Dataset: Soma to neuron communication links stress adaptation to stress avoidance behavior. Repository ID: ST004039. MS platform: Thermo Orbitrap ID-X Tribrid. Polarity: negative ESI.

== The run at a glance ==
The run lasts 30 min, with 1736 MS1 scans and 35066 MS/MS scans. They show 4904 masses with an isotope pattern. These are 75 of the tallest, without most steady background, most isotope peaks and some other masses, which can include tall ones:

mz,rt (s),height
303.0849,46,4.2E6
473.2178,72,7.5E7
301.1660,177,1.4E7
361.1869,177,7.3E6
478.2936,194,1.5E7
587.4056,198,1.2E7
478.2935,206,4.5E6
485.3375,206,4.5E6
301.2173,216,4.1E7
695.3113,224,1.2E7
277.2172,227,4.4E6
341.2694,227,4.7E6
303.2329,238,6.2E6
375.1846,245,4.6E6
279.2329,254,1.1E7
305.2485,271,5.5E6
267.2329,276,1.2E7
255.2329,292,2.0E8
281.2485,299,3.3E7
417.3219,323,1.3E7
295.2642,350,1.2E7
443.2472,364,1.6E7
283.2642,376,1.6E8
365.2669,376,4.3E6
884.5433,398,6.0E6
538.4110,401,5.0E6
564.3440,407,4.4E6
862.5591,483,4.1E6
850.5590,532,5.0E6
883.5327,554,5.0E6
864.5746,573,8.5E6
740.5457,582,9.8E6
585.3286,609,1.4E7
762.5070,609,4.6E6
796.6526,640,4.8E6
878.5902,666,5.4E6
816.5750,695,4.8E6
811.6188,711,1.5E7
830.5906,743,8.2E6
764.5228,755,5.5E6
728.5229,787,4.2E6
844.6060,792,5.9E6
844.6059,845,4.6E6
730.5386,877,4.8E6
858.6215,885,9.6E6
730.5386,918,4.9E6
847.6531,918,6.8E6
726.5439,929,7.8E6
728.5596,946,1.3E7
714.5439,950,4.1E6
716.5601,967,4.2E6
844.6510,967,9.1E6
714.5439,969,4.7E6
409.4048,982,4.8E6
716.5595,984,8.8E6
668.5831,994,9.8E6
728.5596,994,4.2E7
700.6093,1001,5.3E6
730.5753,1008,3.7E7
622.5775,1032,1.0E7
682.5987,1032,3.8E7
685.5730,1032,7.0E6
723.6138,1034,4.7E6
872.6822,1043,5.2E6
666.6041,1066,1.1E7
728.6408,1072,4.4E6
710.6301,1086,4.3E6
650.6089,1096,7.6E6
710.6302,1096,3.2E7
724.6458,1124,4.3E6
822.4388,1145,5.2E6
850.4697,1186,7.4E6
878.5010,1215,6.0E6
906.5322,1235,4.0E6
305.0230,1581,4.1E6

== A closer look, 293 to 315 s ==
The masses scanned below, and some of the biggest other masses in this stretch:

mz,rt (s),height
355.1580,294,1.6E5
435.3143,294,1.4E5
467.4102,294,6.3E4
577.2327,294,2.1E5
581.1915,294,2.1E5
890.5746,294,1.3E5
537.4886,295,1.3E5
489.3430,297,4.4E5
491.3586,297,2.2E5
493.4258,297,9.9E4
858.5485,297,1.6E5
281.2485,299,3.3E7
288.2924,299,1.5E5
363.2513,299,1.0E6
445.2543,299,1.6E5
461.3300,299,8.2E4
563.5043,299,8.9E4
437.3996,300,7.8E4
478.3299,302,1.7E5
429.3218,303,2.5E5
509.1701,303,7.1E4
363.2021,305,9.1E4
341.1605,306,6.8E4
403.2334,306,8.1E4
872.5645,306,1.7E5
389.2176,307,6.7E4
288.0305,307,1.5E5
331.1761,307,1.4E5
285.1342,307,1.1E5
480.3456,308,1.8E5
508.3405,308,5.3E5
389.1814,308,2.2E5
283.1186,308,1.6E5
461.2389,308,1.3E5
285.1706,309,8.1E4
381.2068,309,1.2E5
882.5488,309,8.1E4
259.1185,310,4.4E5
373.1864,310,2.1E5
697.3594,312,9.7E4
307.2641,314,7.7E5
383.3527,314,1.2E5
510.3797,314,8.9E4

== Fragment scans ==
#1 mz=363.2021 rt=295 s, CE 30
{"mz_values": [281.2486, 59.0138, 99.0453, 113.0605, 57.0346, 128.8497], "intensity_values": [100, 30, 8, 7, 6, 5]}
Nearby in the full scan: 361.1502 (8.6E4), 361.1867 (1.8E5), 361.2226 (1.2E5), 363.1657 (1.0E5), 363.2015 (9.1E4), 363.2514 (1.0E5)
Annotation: Best ion formula, uncertain: C17H31O8-. A better scan would help confirm this. Much of the strong signal is not assigned to this ion. The spectrum may be mixed.

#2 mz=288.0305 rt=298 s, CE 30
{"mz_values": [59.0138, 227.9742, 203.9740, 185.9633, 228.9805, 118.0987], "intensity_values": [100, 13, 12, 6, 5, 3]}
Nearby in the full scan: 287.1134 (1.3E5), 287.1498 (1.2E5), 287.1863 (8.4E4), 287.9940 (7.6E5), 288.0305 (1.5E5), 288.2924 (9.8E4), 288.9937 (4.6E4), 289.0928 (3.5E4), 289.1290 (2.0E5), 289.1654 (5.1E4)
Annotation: Tentative formulas, best first: C11H12Cl2N3O2- 0.46. The spectrum may be mixed.

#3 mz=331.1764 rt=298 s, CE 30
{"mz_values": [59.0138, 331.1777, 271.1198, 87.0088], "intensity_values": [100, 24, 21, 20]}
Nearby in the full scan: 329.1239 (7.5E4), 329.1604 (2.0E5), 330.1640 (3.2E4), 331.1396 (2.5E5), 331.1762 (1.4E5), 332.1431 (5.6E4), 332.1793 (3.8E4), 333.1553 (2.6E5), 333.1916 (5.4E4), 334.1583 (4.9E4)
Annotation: The ion is C16H27O7-. (p = 0.98)

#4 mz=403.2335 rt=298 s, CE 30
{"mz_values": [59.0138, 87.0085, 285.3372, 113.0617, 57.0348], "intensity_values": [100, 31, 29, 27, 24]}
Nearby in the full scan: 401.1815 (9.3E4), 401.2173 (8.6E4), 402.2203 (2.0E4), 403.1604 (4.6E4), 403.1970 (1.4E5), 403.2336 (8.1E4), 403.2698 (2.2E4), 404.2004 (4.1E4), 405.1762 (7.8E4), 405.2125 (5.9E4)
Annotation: The ion is C20H35O8-. (p = 0.99)

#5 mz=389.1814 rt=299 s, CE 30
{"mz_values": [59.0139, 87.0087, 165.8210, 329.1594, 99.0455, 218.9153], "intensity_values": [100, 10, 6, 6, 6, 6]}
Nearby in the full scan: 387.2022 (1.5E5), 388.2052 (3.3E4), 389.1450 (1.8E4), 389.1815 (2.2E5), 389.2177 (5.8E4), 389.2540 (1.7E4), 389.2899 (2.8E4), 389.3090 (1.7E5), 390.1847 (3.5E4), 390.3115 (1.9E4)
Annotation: Peaks explained: 87.0087 C3H3O3-, 59.0139 C2H3O2-. The ion is C18H29O9-. (p = 0.98)

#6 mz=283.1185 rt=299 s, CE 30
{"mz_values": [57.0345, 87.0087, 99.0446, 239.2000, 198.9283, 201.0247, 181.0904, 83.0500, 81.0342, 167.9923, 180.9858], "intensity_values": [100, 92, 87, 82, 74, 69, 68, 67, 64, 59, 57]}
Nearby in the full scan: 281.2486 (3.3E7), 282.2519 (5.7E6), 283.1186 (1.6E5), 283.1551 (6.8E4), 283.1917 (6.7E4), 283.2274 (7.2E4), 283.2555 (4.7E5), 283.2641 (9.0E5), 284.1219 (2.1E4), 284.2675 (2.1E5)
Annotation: Assigned product ions: 99.0446 C5H7O2-, 87.0087 C3H3O3-, 83.0500 C5H7O-, 81.0342 C5H5O-, 57.0345 C3H5O-. Tentatively Citrinoviric acid, CC=CCCC(=O)CCC1(C)OC(C)(C(=O)O)OC1=O (C14H20O6, [M-H]-). (p = 0.60) The spectrum may be mixed.
Candidates for C14H20O6 [M-H]-, with the chance of each:
Citrinoviric acid, CC=CCCC(=O)CCC1(C)OC(C)(C(=O)O)OC1=O 0.60
not listed 0.40

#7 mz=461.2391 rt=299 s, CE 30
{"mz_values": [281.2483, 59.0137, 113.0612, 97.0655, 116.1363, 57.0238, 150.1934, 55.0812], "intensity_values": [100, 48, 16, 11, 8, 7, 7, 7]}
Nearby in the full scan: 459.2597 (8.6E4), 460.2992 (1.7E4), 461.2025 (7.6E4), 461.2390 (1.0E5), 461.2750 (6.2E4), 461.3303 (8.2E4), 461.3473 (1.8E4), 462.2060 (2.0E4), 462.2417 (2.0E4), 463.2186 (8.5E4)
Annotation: The ion is C22H37O10-. A better scan would help confirm this. (p = 0.94) The spectrum may be mixed.

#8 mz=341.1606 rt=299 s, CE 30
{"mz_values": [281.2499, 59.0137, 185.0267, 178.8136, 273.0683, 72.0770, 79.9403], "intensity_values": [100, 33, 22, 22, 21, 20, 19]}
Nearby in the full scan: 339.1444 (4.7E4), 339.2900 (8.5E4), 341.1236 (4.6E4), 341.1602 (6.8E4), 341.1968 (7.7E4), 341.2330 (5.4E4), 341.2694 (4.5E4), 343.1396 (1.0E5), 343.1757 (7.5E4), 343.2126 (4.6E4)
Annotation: Best ion formula, uncertain: C17H25O7-. A better scan would help confirm this. Much of the strong signal is not assigned to this ion. The spectrum may be mixed.

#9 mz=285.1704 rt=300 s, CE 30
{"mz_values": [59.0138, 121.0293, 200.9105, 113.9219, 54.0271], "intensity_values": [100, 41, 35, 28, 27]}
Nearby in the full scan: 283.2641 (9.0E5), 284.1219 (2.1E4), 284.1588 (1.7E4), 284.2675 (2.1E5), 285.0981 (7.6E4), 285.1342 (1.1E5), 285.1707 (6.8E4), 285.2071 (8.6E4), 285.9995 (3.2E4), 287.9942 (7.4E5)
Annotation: Fragments: 121.0293 C7H5O2-, 59.0138 C2H3O2-. The ion is C15H25O5-. (p = 0.98)

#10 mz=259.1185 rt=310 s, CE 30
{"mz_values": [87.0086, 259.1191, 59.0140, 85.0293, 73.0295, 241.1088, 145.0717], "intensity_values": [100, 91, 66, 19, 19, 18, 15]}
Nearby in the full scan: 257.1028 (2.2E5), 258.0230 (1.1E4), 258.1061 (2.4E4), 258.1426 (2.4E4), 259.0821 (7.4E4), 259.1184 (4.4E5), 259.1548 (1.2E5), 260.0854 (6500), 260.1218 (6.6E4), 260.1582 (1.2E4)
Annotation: The ion is C12H19O6-. (p = 0.99)

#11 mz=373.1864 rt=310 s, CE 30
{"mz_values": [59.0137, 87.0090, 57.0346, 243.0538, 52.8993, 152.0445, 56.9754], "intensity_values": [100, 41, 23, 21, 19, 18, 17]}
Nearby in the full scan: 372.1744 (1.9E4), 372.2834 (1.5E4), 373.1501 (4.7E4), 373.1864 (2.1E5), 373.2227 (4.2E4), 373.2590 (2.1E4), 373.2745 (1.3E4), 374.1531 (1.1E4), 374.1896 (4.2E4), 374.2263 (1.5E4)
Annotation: The ion is C18H29O8-. (p = 0.98)

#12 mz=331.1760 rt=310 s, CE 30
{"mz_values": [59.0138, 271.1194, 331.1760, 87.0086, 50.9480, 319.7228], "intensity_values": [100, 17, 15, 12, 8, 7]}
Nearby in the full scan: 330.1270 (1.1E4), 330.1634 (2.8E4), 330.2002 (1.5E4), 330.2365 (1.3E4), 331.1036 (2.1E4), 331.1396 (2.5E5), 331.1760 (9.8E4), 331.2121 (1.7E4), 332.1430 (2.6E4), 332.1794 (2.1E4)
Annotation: The ion is C16H27O7-. (p = 0.98)

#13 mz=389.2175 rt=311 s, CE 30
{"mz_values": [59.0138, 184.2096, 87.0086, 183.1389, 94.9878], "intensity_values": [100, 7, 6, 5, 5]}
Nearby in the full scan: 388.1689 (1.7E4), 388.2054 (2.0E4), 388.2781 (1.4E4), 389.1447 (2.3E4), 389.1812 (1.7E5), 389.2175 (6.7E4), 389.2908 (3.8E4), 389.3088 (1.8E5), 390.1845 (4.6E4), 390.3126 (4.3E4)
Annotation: Assigned ions: 183.1389 C11H19O2-, 87.0086 C3H3O3-, 59.0138 C2H3O2-. The ion is C19H33O8-. (p = 0.90)

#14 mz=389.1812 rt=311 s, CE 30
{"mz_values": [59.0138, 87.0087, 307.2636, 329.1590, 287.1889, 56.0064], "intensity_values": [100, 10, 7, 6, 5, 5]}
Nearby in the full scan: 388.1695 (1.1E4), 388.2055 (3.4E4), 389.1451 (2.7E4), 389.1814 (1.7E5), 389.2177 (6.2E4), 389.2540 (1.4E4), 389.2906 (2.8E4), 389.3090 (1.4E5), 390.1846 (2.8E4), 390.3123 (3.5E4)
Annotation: Peaks explained: 87.0087 C3H3O3-, 59.0138 C2H3O2-. The ion is C18H29O9-. (p = 0.98)

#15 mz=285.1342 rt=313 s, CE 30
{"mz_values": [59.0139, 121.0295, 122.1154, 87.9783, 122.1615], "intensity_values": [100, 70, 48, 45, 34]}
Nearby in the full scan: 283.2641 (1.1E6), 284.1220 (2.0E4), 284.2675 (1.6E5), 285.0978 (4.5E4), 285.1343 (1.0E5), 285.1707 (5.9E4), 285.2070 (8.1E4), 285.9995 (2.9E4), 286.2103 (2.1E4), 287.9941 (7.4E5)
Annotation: The ion is C14H21O6-. (p = 0.91)

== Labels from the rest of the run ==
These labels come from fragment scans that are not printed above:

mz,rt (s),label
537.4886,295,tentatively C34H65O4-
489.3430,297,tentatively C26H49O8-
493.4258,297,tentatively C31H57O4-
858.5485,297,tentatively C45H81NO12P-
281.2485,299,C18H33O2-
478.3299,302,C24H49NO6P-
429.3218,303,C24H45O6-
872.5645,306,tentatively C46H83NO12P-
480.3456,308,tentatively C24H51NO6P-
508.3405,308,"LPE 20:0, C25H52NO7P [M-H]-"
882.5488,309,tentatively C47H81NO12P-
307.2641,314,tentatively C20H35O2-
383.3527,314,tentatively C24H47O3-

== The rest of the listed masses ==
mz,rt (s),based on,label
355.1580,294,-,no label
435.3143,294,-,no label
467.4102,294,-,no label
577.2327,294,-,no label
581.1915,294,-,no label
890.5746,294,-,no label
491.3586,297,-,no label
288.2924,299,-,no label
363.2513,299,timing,probably [M-H+CH3COONa]- of the molecule that gives 281.2485 (C18H34O2)
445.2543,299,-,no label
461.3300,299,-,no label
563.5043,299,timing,probably [2M-H]- of the molecule that gives 281.2485 (C18H34O2)
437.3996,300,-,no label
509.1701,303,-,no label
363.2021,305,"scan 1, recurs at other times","tentatively C17H31O8- (the spectrum may be mixed) (perhaps background, or a peak's tail)"
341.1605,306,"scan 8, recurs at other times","tentatively C17H25O7- (the spectrum may be mixed) (perhaps background, or a peak's tail)"
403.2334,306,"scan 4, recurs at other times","C20H35O8- (perhaps background, or a peak's tail)"
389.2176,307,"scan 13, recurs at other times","C19H33O8- (perhaps background, or a peak's tail)"
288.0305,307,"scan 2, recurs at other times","no label (perhaps background, or a peak's tail)"
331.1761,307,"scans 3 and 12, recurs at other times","C16H27O7- (perhaps background, or a peak's tail)"
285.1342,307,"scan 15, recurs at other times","C14H21O6- (perhaps background, or a peak's tail)"
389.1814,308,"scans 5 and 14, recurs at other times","C18H29O9- (perhaps background, or a peak's tail)"
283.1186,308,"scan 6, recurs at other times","tentatively Citrinoviric acid, C14H20O6 [M-H]- (the spectrum may be mixed) (perhaps background, or a peak's tail)"
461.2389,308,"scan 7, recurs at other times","probably C22H37O10- (the spectrum may be mixed) (perhaps background, or a peak's tail)"
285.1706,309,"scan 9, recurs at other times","C15H25O5- (perhaps background, or a peak's tail)"
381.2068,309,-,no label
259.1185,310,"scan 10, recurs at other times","C12H19O6- (perhaps background, or a peak's tail)"
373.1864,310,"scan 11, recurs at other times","C18H29O8- (perhaps background, or a peak's tail)"
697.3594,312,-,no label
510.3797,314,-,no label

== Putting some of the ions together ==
- At 299 s, 3 masses probably come from one molecule, C18H34O2: 281.2485 [M-H]-, 363.2513 [M-H+CH3COONa]- and 563.5043 [2M-H]-.